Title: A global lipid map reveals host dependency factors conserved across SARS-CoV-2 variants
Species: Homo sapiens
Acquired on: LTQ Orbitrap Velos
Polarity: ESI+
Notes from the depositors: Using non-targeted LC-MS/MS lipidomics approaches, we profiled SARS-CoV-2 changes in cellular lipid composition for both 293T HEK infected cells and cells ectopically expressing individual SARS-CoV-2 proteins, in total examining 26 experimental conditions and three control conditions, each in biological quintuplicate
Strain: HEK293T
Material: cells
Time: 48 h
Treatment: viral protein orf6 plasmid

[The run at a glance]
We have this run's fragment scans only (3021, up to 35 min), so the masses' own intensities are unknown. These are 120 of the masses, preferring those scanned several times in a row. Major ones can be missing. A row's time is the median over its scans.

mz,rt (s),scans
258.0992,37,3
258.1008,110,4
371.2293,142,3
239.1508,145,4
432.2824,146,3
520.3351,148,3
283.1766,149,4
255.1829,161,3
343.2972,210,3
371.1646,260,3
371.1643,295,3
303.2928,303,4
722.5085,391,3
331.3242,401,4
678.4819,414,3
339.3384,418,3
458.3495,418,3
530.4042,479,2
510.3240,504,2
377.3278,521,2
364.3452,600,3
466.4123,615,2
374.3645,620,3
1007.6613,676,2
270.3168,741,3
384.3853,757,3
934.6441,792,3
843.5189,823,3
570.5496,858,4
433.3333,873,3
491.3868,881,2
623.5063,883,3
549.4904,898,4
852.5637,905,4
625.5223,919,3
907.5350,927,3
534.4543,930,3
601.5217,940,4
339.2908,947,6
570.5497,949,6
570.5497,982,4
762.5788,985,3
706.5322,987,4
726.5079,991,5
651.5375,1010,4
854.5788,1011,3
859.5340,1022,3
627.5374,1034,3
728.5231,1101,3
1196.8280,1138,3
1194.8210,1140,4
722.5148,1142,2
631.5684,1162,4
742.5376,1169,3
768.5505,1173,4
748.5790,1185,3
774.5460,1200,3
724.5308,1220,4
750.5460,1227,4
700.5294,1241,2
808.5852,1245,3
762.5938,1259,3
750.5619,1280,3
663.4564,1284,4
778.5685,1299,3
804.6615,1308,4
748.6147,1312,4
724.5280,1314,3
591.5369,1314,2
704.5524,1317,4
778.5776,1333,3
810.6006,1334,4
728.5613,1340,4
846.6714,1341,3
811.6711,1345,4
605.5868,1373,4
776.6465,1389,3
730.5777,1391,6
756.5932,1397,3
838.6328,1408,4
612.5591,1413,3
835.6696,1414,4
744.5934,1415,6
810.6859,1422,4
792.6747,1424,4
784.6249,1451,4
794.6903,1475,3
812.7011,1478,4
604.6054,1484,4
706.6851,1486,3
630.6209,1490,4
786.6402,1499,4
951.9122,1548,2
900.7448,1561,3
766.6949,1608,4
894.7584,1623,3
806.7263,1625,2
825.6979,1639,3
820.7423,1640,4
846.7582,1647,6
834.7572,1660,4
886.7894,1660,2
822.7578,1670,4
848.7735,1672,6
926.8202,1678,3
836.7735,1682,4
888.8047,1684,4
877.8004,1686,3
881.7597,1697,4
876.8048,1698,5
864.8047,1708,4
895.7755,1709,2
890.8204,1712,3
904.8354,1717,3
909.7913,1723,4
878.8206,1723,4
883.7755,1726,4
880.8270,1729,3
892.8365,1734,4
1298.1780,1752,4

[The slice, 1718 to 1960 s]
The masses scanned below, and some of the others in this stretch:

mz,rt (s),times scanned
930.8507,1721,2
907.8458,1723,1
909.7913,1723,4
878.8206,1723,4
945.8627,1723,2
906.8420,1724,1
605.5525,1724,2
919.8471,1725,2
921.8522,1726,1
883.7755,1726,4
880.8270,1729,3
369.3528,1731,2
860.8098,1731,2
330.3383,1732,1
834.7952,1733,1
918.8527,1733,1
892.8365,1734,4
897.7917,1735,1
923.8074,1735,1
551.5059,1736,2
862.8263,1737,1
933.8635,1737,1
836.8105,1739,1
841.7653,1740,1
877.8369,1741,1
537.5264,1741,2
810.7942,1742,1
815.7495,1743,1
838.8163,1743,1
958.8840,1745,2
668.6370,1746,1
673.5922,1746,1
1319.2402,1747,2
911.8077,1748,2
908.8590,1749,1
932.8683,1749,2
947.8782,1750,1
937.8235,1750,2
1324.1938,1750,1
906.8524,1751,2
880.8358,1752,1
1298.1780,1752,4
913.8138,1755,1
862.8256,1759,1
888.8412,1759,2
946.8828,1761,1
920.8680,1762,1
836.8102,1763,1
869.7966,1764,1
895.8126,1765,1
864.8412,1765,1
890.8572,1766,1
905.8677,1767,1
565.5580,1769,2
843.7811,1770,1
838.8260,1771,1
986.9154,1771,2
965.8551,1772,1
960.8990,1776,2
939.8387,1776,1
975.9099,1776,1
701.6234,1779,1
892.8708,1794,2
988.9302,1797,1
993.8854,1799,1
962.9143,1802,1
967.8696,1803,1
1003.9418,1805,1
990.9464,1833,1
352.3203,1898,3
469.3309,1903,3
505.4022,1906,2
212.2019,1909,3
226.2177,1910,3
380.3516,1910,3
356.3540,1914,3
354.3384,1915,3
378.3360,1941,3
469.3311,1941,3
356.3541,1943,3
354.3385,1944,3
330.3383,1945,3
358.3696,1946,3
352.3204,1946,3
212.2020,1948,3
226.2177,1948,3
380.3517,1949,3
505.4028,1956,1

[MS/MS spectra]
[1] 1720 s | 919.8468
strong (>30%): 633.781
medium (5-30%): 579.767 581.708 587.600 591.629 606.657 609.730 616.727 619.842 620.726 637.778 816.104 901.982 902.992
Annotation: Tentative composition C57H111N2O6+. Another ion of the same compound would help confirm this.

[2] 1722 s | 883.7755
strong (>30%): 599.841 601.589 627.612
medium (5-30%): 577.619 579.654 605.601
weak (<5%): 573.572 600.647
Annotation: Ion formula C55H104NaO6+; adduct and structure open. This scan alone may not settle the call.

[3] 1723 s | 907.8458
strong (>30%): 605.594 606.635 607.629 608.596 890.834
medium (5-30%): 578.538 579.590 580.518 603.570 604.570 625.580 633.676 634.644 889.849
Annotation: Tentative composition C56H111N2O6+. Another ion of the same compound would help confirm this.

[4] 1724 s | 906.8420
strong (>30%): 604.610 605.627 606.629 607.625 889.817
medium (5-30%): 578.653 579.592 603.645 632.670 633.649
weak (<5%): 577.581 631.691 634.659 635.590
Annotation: Neutral losses: NH3 to 889.817. Tentative composition C57H110NO6+. What was isolated is the M+2 isotope of that ion.

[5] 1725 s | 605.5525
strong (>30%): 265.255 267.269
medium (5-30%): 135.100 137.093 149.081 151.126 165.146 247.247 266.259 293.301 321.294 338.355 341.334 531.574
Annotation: Peaks explained: 267.269 C18H35O+, 149.081 C6H13O4+. Tentative composition C39H73O4+. Some main peaks are unassigned, so the spectrum may be mixed.

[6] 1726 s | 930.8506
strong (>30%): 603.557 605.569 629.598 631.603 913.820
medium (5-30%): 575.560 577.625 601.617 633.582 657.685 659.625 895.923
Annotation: Peaks explained: 633.582 C41H77O4+, 631.603 C42H79O3+, 603.557 C36H75O6+. Tentative composition C59H112NO6+. Confidence 0.80. Class: Glycerolipids.

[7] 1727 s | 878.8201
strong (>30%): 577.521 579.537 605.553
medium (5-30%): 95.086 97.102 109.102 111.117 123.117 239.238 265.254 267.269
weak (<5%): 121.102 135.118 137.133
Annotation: Fragment formulas: 579.537 C37H71O4+, 577.521 C37H69O4+. Level 3: TG 52:1 | C55H104O6 | [M+NH4]+.

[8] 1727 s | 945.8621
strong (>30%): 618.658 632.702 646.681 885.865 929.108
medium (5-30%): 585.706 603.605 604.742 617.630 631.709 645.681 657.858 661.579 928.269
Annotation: Tentative composition C59H113N2O6+. Another ion of the same compound would help confirm this.

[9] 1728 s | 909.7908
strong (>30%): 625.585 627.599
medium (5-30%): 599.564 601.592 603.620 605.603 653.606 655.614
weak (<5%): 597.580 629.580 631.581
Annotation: Ion formula C57H106NaO6+; adduct and structure open. This scan alone may not settle the call.

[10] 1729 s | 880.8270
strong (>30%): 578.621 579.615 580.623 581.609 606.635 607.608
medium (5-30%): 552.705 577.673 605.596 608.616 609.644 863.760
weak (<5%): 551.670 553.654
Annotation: Tentative composition C55H108NO6+. What was isolated is the M+2 isotope of that ion.

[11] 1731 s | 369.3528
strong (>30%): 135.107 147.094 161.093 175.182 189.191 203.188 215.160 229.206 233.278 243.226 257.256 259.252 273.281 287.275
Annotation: Ion formula C27H45+; adduct and structure open. This scan alone may not settle the call. Some main peaks are unassigned, so the spectrum may be mixed.

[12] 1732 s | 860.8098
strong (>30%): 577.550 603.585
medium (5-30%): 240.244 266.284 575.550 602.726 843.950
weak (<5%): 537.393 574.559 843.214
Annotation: Tentative composition C55H106NO5+. This scan alone may not settle the call.

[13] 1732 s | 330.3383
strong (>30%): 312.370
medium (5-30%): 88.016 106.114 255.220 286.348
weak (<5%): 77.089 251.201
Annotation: Neutral losses: CO2 to 286.348. Tentative composition C20H44NO2+. Some main peaks are unassigned, so the spectrum may be mixed.

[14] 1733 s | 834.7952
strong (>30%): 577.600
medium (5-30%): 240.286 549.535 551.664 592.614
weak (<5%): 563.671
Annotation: Tentative composition C53H104NO5+. This scan alone may not settle the call.

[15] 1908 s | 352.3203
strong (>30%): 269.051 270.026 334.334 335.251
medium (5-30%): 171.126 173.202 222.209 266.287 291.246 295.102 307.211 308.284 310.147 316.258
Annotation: Tentative composition C20H43NNaO2+. Another ion of the same compound would help confirm this. Some main peaks are unassigned, so the spectrum may be mixed.

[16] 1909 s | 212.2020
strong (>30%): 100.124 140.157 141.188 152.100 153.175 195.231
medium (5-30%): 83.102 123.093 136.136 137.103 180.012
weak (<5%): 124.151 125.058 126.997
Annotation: Tentative composition C13H26NO+. This scan alone may not settle the call. Some main peaks are unassigned, so the spectrum may be mixed.

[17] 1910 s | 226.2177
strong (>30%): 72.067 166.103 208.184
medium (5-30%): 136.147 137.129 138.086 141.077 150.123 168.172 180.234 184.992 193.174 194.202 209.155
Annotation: Tentative composition C14H28NO+. This scan alone may not settle the call. Some main peaks are unassigned, so the spectrum may be mixed.

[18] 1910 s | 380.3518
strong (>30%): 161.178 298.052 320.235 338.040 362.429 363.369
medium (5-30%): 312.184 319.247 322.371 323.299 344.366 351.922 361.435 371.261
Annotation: Tentative composition C22H47NNaO2+. Another ion of the same compound would help confirm this. Some main peaks are unassigned, so the spectrum may be mixed.

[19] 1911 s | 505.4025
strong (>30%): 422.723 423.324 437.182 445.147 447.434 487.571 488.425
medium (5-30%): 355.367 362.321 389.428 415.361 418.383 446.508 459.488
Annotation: Tentative composition C30H53N2O4+. This scan alone may not settle the call. Some main peaks are unassigned, so the spectrum may be mixed.

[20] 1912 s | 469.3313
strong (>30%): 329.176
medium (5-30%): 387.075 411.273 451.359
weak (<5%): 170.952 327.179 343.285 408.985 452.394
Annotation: Ion formula C28H46NaO4+; adduct and structure open. This scan alone may not settle the call. Some main peaks are unassigned, so the spectrum may be mixed.

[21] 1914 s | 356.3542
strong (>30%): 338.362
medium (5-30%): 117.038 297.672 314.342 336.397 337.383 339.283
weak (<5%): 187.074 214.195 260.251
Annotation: Tentative composition C22H46NO2+. Some main peaks are unassigned, so the spectrum may be mixed.

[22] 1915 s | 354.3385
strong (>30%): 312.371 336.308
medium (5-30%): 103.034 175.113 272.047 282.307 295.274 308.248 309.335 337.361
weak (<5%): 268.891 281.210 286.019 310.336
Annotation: Tentative composition C22H44NO2+. This scan alone may not settle the call. Some main peaks are unassigned, so the spectrum may be mixed.

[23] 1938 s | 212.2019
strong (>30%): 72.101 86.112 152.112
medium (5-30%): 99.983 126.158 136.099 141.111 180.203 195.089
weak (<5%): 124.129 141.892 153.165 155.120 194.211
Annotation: Tentative composition C13H26NO+. This scan alone may not settle the call. Some main peaks are unassigned, so the spectrum may be mixed.

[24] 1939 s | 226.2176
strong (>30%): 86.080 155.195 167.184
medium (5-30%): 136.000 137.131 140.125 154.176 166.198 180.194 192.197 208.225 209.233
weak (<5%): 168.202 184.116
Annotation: Tentative composition C14H28NO+. This scan alone may not settle the call. Some main peaks are unassigned, so the spectrum may be mixed.

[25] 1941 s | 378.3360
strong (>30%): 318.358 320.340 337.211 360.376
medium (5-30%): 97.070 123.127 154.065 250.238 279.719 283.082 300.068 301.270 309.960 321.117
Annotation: Ion formula C22H45NNaO2+; adduct and structure open. Another ion of the same compound would help confirm this. Some main peaks are unassigned, so the spectrum may be mixed.

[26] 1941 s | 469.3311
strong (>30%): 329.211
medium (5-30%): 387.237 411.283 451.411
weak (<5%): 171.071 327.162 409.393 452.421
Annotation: Likely formula C28H46O4 ([M+Na]+, ion C28H46NaO4+). Confidence 0.70. Class: Benzene and substituted derivatives. This scan alone may not settle the call.

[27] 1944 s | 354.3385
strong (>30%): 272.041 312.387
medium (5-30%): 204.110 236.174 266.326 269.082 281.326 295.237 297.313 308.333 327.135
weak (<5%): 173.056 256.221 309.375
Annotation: Ion formula C22H44NO2+; adduct and structure open. This scan alone may not settle the call. Some main peaks are unassigned, so the spectrum may be mixed.

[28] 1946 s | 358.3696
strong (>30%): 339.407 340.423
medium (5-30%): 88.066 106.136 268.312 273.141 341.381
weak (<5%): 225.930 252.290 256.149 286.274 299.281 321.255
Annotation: Tentative composition C22H48NO2+.

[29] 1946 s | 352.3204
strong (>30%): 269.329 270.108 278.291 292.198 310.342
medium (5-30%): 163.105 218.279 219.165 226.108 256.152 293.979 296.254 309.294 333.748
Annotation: Tentative composition C20H43NNaO2+. Another ion of the same compound would help confirm this. Some main peaks are unassigned, so the spectrum may be mixed.

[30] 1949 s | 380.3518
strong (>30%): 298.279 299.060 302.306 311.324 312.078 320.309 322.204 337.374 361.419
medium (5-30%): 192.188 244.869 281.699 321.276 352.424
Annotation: Neutral losses: C6H6 to 302.306. Tentative composition C22H47NNaO2+. Another ion of the same compound would help confirm this.

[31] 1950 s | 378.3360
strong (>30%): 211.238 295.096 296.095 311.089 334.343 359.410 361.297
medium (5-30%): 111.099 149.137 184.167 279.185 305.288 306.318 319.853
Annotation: Tentative composition C22H45NNaO2+. Another ion of the same compound would help confirm this. Some main peaks are unassigned, so the spectrum may be mixed.

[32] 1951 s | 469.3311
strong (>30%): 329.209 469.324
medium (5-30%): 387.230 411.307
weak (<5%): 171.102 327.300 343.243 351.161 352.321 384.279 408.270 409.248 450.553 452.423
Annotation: Tentative composition C28H46NaO4+. This scan alone may not settle the call.

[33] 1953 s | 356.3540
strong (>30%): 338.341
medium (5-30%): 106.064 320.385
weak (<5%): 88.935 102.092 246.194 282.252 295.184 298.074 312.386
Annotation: Tentative composition C22H46NO2+.

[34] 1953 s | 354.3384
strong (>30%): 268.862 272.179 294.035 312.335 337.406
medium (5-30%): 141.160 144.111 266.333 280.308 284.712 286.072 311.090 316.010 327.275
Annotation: Tentative composition C22H44NO2+. This scan alone may not settle the call. Some main peaks are unassigned, so the spectrum may be mixed.

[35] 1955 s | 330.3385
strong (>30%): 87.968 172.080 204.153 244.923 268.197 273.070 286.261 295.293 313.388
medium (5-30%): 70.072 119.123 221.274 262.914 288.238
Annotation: Tentative composition C20H44NO2+. This scan alone may not settle the call. Some main peaks are unassigned, so the spectrum may be mixed.

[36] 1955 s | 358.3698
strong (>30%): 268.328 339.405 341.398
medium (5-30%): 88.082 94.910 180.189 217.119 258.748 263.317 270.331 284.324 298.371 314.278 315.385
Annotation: Tentative composition C22H48NO2+. Some main peaks are unassigned, so the spectrum may be mixed.

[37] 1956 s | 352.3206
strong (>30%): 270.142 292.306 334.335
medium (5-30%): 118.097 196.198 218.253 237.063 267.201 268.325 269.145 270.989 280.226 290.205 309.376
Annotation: Ion formula C20H43NNaO2+; adduct and structure open. Another ion of the same compound would help confirm this. Some main peaks are unassigned, so the spectrum may be mixed.

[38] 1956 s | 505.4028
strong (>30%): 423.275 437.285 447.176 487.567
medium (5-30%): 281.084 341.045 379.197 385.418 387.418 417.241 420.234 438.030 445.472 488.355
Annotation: Tentative composition C30H53N2O4+. This scan alone may not settle the call. Some main peaks are unassigned, so the spectrum may be mixed.

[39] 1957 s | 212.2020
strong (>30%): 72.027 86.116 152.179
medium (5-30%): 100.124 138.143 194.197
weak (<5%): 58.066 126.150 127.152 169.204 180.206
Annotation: Tentative composition C13H26NO+. This scan alone may not settle the call. Some main peaks are unassigned, so the spectrum may be mixed.

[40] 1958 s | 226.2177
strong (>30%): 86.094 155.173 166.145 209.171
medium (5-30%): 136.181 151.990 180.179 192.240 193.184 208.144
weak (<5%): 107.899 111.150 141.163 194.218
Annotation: Tentative composition C14H28NO+. This scan alone may not settle the call. Some main peaks are unassigned, so the spectrum may be mixed.

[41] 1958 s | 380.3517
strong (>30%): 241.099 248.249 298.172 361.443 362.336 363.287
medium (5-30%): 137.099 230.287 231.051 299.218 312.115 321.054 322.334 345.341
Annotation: Tentative composition C22H47NNaO2+. Another ion of the same compound would help confirm this. Some main peaks are unassigned, so the spectrum may be mixed.

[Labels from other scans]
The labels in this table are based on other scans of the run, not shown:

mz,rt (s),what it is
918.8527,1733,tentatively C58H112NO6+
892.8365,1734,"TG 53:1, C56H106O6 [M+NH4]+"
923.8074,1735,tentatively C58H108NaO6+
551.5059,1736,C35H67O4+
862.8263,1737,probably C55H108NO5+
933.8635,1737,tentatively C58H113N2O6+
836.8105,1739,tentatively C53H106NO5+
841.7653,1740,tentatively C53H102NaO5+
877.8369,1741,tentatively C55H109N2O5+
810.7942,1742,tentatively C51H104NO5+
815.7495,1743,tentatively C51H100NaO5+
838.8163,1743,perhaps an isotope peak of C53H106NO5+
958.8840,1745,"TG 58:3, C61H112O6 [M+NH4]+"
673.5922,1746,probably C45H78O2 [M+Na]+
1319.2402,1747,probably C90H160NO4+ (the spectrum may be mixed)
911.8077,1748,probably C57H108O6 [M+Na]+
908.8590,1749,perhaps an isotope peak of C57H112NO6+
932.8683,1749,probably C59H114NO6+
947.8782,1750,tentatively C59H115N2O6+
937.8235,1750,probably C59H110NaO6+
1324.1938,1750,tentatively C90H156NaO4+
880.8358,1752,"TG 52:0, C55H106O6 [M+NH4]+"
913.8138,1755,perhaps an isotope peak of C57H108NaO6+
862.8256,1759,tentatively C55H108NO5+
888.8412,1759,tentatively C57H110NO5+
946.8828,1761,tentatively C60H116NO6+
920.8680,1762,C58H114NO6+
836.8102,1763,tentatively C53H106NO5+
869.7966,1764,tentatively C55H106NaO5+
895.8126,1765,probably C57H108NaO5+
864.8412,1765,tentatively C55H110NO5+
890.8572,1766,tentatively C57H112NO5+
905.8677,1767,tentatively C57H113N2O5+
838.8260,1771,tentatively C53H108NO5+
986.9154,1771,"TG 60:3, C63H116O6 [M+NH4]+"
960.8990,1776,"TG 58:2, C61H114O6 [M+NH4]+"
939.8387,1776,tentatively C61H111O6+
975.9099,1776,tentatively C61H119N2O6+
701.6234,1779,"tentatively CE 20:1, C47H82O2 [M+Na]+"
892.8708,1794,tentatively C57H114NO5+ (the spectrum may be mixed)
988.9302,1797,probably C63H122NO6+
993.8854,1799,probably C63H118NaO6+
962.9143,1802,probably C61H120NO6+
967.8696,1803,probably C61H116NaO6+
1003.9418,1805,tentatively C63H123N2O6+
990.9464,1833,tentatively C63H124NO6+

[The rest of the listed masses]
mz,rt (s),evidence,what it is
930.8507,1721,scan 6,tentatively C59H112NO6+
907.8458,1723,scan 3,tentatively C56H111N2O6+
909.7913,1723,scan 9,probably C57H106NaO6+
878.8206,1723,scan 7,"TG 52:1, C55H104O6 [M+NH4]+"
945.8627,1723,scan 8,tentatively C59H113N2O6+
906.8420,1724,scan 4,perhaps an isotope peak of C57H110NO6+
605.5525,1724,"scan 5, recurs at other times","tentatively C39H73O4+ (the spectrum may be mixed) (perhaps background, or a peak's tail)"
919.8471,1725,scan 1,tentatively C57H111N2O6+
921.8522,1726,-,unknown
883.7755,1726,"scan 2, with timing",probably [M+Na]+ of the molecule that gives 878.8206 (TG 52:1)
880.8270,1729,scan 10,perhaps an isotope peak of C55H108NO6+
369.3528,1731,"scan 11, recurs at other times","probably C27H45+ (the spectrum may be mixed) (perhaps background, or a peak's tail)"
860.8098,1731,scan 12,tentatively C55H106NO5+
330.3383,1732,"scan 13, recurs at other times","tentatively C20H44NO2+ (the spectrum may be mixed) (perhaps background, or a peak's tail)"
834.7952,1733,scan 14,tentatively C53H104NO5+
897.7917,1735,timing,probably [M+Na]+ of the molecule that gives 892.8365 (TG 53:1)
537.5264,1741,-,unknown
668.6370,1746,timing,probably [M+NH4]+ of the molecule that gives 673.5922 (C45H78O2)
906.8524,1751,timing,probably [M+NH4]+ of the molecule that gives 911.8077 (C57H108O6)
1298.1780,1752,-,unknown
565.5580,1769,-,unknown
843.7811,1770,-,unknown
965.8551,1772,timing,probably [M+Na]+ of the molecule that gives 960.8990 (TG 58:2)
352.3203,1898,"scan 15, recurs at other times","tentatively C20H43NNaO2+ (the spectrum may be mixed) (perhaps background, or a peak's tail)"
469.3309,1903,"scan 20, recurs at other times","probably C28H46NaO4+ (the spectrum may be mixed) (perhaps background, or a peak's tail)"
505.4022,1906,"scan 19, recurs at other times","tentatively C30H53N2O4+ (the spectrum may be mixed) (perhaps background, or a peak's tail)"
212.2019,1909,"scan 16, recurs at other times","tentatively C13H26NO+ (the spectrum may be mixed) (perhaps background, or a peak's tail)"
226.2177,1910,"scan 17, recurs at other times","tentatively C14H28NO+ (the spectrum may be mixed) (perhaps background, or a peak's tail)"
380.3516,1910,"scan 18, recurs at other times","tentatively C22H47NNaO2+ (the spectrum may be mixed) (perhaps background, or a peak's tail)"
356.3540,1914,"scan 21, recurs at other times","tentatively C22H46NO2+ (the spectrum may be mixed) (perhaps background, or a peak's tail)"
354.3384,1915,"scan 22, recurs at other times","tentatively C22H44NO2+ (the spectrum may be mixed) (perhaps background, or a peak's tail)"
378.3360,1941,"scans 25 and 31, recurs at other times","probably C22H45NNaO2+ (the spectrum may be mixed) (perhaps background, or a peak's tail)"
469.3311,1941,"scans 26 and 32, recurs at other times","probably C28H46O4 [M+Na]+ (perhaps background, or a peak's tail)"
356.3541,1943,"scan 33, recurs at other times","tentatively C22H46NO2+ (perhaps background, or a peak's tail)"
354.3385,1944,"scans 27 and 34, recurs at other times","probably C22H44NO2+ (the spectrum may be mixed) (perhaps background, or a peak's tail)"
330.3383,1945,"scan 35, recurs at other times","tentatively C20H44NO2+ (the spectrum may be mixed) (perhaps background, or a peak's tail)"
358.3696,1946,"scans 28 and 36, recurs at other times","tentatively C22H48NO2+ (perhaps background, or a peak's tail)"
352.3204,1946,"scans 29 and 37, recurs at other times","tentatively C20H43NNaO2+ (the spectrum may be mixed) (perhaps background, or a peak's tail)"
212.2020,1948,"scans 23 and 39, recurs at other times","tentatively C13H26NO+ (the spectrum may be mixed) (perhaps background, or a peak's tail)"
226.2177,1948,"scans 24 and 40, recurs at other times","tentatively C14H28NO+ (the spectrum may be mixed) (perhaps background, or a peak's tail)"
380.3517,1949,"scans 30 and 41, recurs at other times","tentatively C22H47NNaO2+ (perhaps background, or a peak's tail)"
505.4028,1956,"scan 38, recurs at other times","tentatively C30H53N2O4+ (the spectrum may be mixed) (perhaps background, or a peak's tail)"

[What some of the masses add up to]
- At 1723 s, 2 masses probably come from one molecule, TG 52:1 (C55H104O6): 878.8206 [M+NH4]+ and 883.7755 [M+Na]+.
- At 1734 s, 2 masses probably come from one molecule, TG 53:1 (C56H106O6): 892.8365 [M+NH4]+ and 897.7917 [M+Na]+.
- At 1746 s, 2 masses probably come from one molecule, C45H78O2: 673.5922 [M+Na]+ and 668.6370 [M+NH4]+.
- At 1748 s, 2 masses probably come from one molecule, C57H108O6: 911.8077 [M+Na]+ and 906.8524 [M+NH4]+.
- At 1776 s, 2 masses probably come from one molecule, TG 58:2 (C61H114O6): 960.8990 [M+NH4]+ and 965.8551 [M+Na]+.